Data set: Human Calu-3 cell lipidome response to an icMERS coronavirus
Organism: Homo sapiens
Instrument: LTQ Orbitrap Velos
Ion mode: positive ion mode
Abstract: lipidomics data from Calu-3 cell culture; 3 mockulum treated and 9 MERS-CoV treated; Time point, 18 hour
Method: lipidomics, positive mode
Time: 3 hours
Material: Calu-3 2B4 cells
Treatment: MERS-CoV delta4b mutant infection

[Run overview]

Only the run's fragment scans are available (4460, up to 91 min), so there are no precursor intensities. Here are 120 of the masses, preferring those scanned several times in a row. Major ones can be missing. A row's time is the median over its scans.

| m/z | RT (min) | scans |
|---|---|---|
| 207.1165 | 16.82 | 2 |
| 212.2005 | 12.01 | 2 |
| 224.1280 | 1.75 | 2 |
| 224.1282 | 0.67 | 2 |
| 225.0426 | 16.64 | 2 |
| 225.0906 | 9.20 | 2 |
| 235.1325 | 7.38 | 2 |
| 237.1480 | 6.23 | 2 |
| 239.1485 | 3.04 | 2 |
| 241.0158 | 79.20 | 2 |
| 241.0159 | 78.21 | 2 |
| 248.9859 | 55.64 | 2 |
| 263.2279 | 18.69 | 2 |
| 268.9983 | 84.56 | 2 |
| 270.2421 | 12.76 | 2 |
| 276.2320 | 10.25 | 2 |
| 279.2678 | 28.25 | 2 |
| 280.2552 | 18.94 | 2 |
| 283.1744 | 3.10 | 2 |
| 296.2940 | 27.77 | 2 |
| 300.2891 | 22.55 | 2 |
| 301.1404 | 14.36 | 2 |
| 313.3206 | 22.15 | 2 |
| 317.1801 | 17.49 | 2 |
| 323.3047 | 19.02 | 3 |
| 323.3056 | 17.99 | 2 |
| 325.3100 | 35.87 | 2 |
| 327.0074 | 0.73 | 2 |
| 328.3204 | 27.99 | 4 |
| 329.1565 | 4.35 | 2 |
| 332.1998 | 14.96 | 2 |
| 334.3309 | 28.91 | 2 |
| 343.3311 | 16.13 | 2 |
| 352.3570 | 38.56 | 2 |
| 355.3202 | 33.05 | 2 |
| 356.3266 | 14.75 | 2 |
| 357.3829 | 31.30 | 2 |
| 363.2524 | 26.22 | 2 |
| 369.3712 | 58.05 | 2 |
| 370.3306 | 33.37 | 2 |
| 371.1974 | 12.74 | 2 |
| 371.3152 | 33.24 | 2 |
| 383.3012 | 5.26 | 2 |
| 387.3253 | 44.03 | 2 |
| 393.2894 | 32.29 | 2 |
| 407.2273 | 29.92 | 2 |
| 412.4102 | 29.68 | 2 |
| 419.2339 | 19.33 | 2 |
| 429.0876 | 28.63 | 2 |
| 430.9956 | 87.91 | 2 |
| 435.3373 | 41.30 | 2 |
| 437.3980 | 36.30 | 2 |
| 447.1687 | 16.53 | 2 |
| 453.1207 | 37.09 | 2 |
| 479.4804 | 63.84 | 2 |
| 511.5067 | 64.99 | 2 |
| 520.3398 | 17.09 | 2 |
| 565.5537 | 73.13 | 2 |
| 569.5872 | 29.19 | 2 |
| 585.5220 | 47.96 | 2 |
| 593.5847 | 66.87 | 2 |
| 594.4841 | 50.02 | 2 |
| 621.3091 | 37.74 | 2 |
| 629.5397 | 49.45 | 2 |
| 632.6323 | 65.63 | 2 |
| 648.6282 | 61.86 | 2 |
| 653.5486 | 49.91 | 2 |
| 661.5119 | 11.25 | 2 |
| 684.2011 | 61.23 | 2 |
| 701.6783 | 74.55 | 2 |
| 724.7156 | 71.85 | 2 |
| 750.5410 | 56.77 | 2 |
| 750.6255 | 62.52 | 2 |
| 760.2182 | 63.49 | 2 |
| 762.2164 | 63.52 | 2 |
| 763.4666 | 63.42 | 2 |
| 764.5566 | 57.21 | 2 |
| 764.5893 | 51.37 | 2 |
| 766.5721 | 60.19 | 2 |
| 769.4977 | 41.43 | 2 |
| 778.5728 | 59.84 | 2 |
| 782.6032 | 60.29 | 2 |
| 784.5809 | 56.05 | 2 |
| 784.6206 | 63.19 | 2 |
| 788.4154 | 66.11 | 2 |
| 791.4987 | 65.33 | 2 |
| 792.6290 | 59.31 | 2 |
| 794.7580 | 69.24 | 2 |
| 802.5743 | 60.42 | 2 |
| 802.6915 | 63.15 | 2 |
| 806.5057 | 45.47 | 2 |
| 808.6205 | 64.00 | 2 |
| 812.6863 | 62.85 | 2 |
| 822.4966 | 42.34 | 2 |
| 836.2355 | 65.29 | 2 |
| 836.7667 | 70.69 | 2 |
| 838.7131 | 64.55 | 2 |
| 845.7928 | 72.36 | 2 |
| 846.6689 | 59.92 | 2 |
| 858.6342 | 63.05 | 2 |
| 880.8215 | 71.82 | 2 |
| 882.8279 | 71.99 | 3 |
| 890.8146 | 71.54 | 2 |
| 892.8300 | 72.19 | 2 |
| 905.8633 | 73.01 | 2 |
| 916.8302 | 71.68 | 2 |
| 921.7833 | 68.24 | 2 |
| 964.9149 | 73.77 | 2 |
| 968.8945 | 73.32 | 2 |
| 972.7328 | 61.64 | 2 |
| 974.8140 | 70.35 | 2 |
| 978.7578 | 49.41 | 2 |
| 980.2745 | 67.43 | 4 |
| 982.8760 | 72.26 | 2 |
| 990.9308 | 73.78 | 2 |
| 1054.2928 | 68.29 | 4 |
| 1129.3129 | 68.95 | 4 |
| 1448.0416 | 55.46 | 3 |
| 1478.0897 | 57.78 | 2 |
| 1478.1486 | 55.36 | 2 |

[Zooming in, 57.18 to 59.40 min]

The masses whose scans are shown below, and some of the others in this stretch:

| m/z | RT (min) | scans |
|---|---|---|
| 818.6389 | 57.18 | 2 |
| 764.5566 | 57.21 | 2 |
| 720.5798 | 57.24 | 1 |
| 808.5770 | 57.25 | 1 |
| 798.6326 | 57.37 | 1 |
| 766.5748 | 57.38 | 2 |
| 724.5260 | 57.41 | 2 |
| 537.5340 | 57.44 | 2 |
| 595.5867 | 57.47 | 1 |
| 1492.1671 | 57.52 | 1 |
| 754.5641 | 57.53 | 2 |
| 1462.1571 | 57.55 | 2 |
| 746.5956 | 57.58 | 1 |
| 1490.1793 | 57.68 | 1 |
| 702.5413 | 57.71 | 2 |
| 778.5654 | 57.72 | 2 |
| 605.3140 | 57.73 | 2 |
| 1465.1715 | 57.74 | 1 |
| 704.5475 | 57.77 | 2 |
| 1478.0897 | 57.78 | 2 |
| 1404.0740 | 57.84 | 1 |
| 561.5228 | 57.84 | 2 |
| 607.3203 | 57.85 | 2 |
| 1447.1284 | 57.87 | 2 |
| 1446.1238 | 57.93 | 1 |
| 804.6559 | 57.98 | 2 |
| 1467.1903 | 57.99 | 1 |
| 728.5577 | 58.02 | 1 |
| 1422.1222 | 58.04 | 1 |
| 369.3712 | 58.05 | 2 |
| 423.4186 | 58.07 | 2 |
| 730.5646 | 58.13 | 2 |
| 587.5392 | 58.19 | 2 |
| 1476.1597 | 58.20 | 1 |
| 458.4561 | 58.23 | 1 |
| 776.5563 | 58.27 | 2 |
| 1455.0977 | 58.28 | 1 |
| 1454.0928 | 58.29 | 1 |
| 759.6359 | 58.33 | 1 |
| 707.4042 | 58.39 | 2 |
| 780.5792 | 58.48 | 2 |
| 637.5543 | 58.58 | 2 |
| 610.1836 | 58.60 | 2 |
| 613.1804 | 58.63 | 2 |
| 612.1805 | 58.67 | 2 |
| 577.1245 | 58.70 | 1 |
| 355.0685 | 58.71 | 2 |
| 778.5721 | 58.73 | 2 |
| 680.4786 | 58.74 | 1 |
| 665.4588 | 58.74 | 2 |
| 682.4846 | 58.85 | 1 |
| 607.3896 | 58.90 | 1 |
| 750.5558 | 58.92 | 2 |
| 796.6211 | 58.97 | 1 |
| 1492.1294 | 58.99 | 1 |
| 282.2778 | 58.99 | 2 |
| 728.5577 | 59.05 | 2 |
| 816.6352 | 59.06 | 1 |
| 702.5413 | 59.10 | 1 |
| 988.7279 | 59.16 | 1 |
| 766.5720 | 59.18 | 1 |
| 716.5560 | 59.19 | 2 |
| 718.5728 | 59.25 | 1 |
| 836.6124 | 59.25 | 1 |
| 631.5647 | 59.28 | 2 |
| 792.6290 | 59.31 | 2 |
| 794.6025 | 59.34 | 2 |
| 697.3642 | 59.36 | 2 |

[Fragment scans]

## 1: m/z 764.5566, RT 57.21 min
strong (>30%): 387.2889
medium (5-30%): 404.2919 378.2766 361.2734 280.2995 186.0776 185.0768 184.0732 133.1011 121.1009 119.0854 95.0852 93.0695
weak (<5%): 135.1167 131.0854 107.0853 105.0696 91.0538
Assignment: Composition C44H79NO7P+; not identified further. Class: Glycerophospholipids.
Annotated peaks:
  91.0538 C7H7+
  93.0695 C7H9+
  95.0852 C7H11+
  105.0696 C8H9+
  107.0853 C8H11+
  119.0854 C9H11+
  121.1009 C9H13+
  131.0854 C10H11+
  133.1011 C10H13+
  184.0732 C5H15NO4P+
  280.2995 C19H38N+
  361.2734 C23H37O3+
  378.2766 C19H41NO4P+
  387.2889 C25H39O3+
  404.2919 C21H43NO4P+

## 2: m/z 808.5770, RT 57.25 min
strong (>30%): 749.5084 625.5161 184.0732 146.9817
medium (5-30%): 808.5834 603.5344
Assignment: Best ion formula, uncertain: C44H84NNaO8P+. A better scan would help confirm this.
Annotated peaks:
  146.9817 C2H5NaO4P+
  749.5084 C41H75NaO8P+
  808.5834 C44H84NNaO8P+ (precursor)

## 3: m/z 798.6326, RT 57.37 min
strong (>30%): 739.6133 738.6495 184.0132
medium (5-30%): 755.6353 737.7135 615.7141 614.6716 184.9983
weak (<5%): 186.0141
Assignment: Likely the lipid PC O-38:3 (C46H88NO7P, [M+H]+). A better scan would help confirm this.

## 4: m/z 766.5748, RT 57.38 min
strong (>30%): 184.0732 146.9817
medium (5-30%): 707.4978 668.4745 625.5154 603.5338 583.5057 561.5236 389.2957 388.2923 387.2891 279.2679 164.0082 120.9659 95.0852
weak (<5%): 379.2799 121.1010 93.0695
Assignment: Best ion formula, uncertain: C44H81NO7P+.
Annotated peaks:
  95.0852 C7H11+
  121.1010 C9H13+
  184.0732 C5H15NO4P+
  279.2679 C19H35O+
  387.2891 C25H39O3+
  561.5236 C37H69O3+
  583.5057 C39H67O3+
  603.5338 C39H71O4+
  707.4978 C41H72O7P+

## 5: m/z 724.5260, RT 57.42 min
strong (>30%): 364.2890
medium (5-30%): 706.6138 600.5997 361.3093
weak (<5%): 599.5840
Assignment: Composition C41H75NO7P+; not identified further. Class: Glycerophospholipids. A better scan would help confirm this.
Annotated peaks:
  361.3093 C24H41O2+

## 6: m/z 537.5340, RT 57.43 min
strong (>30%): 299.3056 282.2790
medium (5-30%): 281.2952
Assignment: Likely N-[2-(hexadecanoylamino)ethyl]hexadecanamide, CCCCCCCCCCCCCCCC(=O)NCCNC(=O)CCCCCCCCCCCCCCC or a close isomer (C34H68N2O2, [M+H]+). Class: Fatty Acyls.
Annotated peaks:
  281.2952 C18H37N2+
  282.2790 C18H36NO+
  299.3056 C18H39N2O+

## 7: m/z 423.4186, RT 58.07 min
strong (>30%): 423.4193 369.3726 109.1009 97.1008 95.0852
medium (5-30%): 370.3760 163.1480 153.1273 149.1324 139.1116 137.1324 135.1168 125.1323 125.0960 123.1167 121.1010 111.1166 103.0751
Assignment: Formula candidates: C28H55O2+ 0.87. Under C28H55O2+: fragments: 369.3726 C24H49O2+, 163.1480 C12H19+, 153.1273 C10H17O+, 149.1324 C11H17+, 139.1116 C9H15O+, 137.1324 C10H17+, 135.1168 C10H15+, 125.1323 C9H17+, 125.0960 C8H13O+, 123.1167 C9H15+, 121.1010 C9H13+, 111.1166 C8H15+, 109.1009 C8H13+, 103.0751 C5H11O2+, 97.1008 C7H13+, 95.0852 C7H11+.

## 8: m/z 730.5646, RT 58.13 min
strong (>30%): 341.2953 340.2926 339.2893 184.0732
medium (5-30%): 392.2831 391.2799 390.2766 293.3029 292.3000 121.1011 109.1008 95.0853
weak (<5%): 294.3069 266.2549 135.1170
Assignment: By mass alone: 121.1011 C9H13+, 109.1008 C8H13+, 95.0853 C7H11+.

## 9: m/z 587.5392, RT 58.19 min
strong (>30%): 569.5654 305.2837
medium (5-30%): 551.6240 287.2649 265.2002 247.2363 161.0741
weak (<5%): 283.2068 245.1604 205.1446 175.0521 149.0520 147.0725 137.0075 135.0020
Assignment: Best ion formula, uncertain: C39H71O3+. A better scan would help confirm this.
Annotated peaks:
  305.2837 C21H37O+

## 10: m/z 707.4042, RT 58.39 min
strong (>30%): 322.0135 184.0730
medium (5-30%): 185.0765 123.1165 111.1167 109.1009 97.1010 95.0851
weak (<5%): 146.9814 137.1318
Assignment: Formula candidates: C44H55N2O6+ 0.12. By mass alone: 123.1165 C9H15+, 111.1167 C8H15+, 109.1009 C8H13+, 97.1010 C7H13+, 95.0851 C7H11+.

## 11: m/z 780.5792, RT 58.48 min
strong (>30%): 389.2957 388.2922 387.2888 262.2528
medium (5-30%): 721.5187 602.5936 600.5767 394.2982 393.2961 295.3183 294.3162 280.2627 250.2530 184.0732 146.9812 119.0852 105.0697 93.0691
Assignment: Best ion formula, uncertain: C45H81NO7P+. Class: Glycerophospholipids. The selected precursor is its M+2 isotope peak.

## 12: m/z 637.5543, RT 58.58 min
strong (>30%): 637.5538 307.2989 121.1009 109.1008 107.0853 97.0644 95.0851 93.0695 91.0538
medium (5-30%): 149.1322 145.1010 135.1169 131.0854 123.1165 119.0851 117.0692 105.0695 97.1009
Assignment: Best ion formula, uncertain: C43H73O3+.
Annotated peaks:
  91.0538 C7H7+
  93.0695 C7H9+
  95.0851 C7H11+
  97.0644 C6H9O+
  97.1009 C7H13+
  105.0695 C8H9+
  107.0853 C8H11+
  109.1008 C8H13+
  117.0692 C9H9+
  119.0851 C9H11+
  121.1009 C9H13+
  123.1165 C9H15+
  131.0854 C10H11+
  135.1169 C10H15+
  145.1010 C11H13+
  149.1322 C11H17+
  307.2989 C21H39O+
  637.5538 C43H73O3+ (precursor)

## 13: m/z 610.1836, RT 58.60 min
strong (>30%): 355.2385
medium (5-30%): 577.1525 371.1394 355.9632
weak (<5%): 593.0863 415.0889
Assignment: Reads as siloxane background ion. A better scan would help confirm this.

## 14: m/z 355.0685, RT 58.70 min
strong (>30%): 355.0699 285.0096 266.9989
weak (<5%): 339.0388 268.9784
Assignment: Reads as siloxane background ion.

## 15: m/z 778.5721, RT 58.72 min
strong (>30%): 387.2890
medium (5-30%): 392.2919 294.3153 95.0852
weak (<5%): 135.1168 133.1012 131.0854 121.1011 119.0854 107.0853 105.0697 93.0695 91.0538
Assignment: Composition C45H81NO7P+; not identified further.
Annotated peaks:
  91.0538 C7H7+
  93.0695 C7H9+
  95.0852 C7H11+
  119.0854 C9H11+
  121.1011 C9H13+
  133.1012 C10H13+
  294.3153 C20H40N+
  387.2890 C25H39O3+
  392.2919 C20H43NO4P+

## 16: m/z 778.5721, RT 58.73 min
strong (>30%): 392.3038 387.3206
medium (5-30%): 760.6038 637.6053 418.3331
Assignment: Composition C45H81NO7P+; not identified further. Class: Glycerophospholipids. A better scan would help confirm this.

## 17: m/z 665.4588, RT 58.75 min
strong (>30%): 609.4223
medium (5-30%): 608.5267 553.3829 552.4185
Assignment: Tentatively Tris(2,4-di-tert-butylphenyl)phosphate, CC(C)(C)c1ccc(OP(=O)(Oc2ccc(C(C)(C)C)cc2C(C)(C)C)Oc2ccc(C(C)(C)C)cc2C(C)(C)C)c(C(C)(C)C)c1 (C42H63O4P, [M+H]+). The selected precursor is its M+2 isotope peak.

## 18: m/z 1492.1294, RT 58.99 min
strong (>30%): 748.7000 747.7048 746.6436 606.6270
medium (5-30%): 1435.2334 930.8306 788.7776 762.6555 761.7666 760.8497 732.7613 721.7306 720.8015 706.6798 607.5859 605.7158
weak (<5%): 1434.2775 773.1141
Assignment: Best ion formula, uncertain: C82H161N2O16P2+. This ion alone may not settle the call. Much of the strong signal is not assigned to this ion.

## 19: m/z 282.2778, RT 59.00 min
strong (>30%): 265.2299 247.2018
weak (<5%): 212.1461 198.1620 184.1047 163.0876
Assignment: Composition C18H36NO+; not identified further. A better scan would help confirm this. Much of the strong signal is not assigned to this ion.

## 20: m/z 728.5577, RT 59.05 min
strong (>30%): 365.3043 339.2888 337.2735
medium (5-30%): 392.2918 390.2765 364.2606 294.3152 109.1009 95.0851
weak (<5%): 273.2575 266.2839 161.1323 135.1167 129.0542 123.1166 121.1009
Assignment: Likely formula C41H78NO7P ([M+H]+, ion C41H79NO7P+). Class: Glycerophospholipids.
Annotated peaks:
  95.0851 C7H11+
  109.1009 C8H13+
  161.1323 C12H17+
  266.2839 C18H36N+
  273.2575 C20H33+
  294.3152 C20H40N+
  337.2735 C21H37O3+
  339.2888 C21H39O3+
  364.2606 C18H39NO4P+
  365.3043 C23H41O3+
  390.2765 C20H41NO4P+
  392.2918 C20H43NO4P+

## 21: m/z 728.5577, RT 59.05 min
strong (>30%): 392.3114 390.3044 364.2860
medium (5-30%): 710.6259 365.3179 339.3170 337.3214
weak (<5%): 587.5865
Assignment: Composition C41H79NO7P+; not identified further. A better scan would help confirm this.

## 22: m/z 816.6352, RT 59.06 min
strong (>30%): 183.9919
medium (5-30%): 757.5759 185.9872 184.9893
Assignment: Best ion formula, uncertain: C46H89NO8P+. The selected precursor is its M+2 isotope peak.

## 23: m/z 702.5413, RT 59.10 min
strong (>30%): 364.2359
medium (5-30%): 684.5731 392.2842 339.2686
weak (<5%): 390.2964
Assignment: Composition C39H77NO7P+; not identified further. Class: Glycerophospholipids. A better scan would help confirm this.
Annotated peaks:
  339.2686 C24H35O+

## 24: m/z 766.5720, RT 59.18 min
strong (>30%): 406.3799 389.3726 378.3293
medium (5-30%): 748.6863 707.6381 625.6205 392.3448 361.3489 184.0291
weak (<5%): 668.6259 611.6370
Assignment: Best ion formula, uncertain: C44H81NO7P+. Class: Glycerophospholipids. A better scan would help confirm this.

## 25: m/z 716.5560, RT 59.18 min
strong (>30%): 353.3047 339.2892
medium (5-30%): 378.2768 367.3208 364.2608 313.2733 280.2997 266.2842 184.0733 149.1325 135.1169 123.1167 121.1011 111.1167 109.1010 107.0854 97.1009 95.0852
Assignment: Likely formula C40H78NO7P ([M+H]+, ion C40H79NO7P+). Class: Glycerophospholipids.
Annotated peaks:
  95.0852 C7H11+
  97.1009 C7H13+
  107.0854 C8H11+
  109.1010 C8H13+
  111.1167 C8H15+
  121.1011 C9H13+
  123.1167 C9H15+
  135.1169 C10H15+
  149.1325 C11H17+
  184.0733 C5H15NO4P+
  266.2842 C18H36N+
  280.2997 C19H38N+
  313.2733 C19H37O3+
  339.2892 C21H39O3+
  353.3047 C22H41O3+
  364.2608 C18H39NO4P+
  367.3208 C23H43O3+
  378.2768 C19H41NO4P+

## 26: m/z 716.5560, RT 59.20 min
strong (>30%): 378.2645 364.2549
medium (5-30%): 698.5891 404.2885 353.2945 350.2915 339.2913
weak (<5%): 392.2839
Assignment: Likely formula C40H78NO7P ([M+H]+, ion C40H79NO7P+). A better scan would help confirm this.
Annotated peaks:
  339.2913 C24H37N+•
  378.2645 C22H36NO4+

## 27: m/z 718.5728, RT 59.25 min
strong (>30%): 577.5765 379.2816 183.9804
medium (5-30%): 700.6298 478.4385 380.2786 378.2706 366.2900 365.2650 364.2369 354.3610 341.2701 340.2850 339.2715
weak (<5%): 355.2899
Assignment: Best ion formula, uncertain: C40H81NO7P+. A better scan would help confirm this.

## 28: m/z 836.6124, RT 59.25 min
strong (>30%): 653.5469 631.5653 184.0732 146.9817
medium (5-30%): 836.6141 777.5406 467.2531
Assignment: Likely formula C46H88NO8P ([M+Na]+, ion C46H88NNaO8P+). A better scan would help confirm this.
Annotated peaks:
  146.9817 C2H5NaO4P+
  467.2531 C23H41NaO6P+
  777.5406 C43H79NaO8P+
  836.6141 C46H88NNaO8P+ (precursor)

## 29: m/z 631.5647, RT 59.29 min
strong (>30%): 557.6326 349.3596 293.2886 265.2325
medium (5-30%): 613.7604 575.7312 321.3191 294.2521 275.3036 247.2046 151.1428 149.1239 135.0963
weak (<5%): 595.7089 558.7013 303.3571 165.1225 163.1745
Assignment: Best ion formula, uncertain: C41H75O4+.

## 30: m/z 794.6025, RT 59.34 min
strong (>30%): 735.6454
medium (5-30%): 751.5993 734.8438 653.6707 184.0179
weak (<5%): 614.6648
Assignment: Best ion formula, uncertain: C46H85NO7P+. Much of the strong signal is not assigned to this ion.

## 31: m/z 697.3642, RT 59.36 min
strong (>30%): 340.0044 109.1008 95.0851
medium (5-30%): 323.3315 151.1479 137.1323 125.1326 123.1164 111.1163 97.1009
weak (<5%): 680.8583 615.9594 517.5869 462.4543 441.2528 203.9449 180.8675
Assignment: Formula candidates: C36H54N2NaO10+ 0.11. By mass alone: 151.1479 C11H19+, 137.1323 C10H17+, 125.1326 C9H17+, 123.1164 C9H15+, 111.1163 C8H15+, 109.1008 C8H13+, 97.1009 C7H13+, 95.0851 C7H11+.

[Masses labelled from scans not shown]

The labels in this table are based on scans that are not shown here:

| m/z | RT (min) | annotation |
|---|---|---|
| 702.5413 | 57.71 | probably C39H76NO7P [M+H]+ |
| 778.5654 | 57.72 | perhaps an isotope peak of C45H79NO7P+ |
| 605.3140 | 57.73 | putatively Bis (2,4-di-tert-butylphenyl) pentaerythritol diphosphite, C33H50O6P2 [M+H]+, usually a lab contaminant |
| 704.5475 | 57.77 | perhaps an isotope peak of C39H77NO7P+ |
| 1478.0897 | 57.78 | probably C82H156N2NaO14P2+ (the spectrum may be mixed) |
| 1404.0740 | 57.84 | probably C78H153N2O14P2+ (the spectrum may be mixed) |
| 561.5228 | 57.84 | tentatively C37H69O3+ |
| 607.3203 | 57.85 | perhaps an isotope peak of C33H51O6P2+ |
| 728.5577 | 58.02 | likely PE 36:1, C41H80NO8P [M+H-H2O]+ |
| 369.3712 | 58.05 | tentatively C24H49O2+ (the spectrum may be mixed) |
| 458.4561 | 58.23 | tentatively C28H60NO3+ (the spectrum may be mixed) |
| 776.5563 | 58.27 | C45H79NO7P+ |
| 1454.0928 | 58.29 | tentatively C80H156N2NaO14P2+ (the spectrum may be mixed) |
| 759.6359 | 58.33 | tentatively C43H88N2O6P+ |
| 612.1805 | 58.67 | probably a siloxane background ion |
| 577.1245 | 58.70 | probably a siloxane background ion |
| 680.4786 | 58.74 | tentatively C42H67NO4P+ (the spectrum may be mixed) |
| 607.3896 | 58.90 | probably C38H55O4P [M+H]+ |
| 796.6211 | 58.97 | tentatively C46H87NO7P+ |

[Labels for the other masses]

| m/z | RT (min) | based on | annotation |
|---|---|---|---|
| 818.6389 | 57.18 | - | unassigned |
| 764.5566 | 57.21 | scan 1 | C44H79NO7P+ |
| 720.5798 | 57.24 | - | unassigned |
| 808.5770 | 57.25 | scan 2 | tentatively C44H84NNaO8P+ |
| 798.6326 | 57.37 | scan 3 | likely PC O-38:3, C46H88NO7P [M+H]+ |
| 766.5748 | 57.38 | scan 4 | tentatively C44H81NO7P+ |
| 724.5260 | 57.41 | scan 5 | probably C41H75NO7P+ |
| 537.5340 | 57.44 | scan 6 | likely N-[2-(hexadecanoylamino)ethyl]hexadecanamide or an isomer, C34H68N2O2 [M+H]+, usually a lab contaminant |
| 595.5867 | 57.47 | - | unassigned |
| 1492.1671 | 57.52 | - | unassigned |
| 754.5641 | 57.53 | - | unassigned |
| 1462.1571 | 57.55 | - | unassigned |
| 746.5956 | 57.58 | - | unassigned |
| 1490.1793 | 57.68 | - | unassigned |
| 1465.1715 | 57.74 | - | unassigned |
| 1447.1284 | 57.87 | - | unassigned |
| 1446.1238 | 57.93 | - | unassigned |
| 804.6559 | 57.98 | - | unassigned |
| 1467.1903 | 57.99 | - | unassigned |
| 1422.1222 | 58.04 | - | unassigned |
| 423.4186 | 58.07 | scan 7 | unassigned |
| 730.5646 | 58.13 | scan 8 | unassigned |
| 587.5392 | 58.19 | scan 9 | tentatively C39H71O3+ |
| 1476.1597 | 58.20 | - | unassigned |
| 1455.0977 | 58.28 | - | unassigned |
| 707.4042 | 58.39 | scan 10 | unassigned |
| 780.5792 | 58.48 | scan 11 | perhaps an isotope peak of C45H81NO7P+ |
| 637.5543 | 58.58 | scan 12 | tentatively C43H73O3+ |
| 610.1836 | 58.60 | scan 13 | probably a siloxane background ion |
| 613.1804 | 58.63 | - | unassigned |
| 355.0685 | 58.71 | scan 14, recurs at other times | probably a siloxane background ion (perhaps background, or a peak's tail) |
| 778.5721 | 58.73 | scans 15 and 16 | C45H81NO7P+ |
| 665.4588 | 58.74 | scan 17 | perhaps an isotope peak of C42H64O4P+ |
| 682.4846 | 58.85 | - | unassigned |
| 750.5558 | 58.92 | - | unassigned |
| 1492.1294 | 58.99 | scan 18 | tentatively C82H161N2O16P2+ (the spectrum may be mixed) |
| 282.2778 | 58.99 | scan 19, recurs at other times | probably C18H36NO+ (the spectrum may be mixed) (perhaps background, or a peak's tail) |
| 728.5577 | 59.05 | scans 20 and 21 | probably C41H78NO7P [M+H]+ |
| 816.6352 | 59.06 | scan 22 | perhaps an isotope peak of C46H89NO8P+ |
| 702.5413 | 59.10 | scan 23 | probably C39H77NO7P+ |
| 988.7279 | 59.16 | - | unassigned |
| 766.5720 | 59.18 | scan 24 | tentatively C44H81NO7P+ |
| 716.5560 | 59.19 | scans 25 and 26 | probably C40H78NO7P [M+H]+ |
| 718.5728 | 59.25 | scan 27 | tentatively C40H81NO7P+ |
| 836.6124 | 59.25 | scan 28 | probably C46H88NO8P [M+Na]+ |
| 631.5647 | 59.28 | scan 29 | tentatively C41H75O4+ |
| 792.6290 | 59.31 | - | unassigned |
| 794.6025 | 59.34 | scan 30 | tentatively C46H85NO7P+ (the spectrum may be mixed) |
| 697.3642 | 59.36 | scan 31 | unassigned |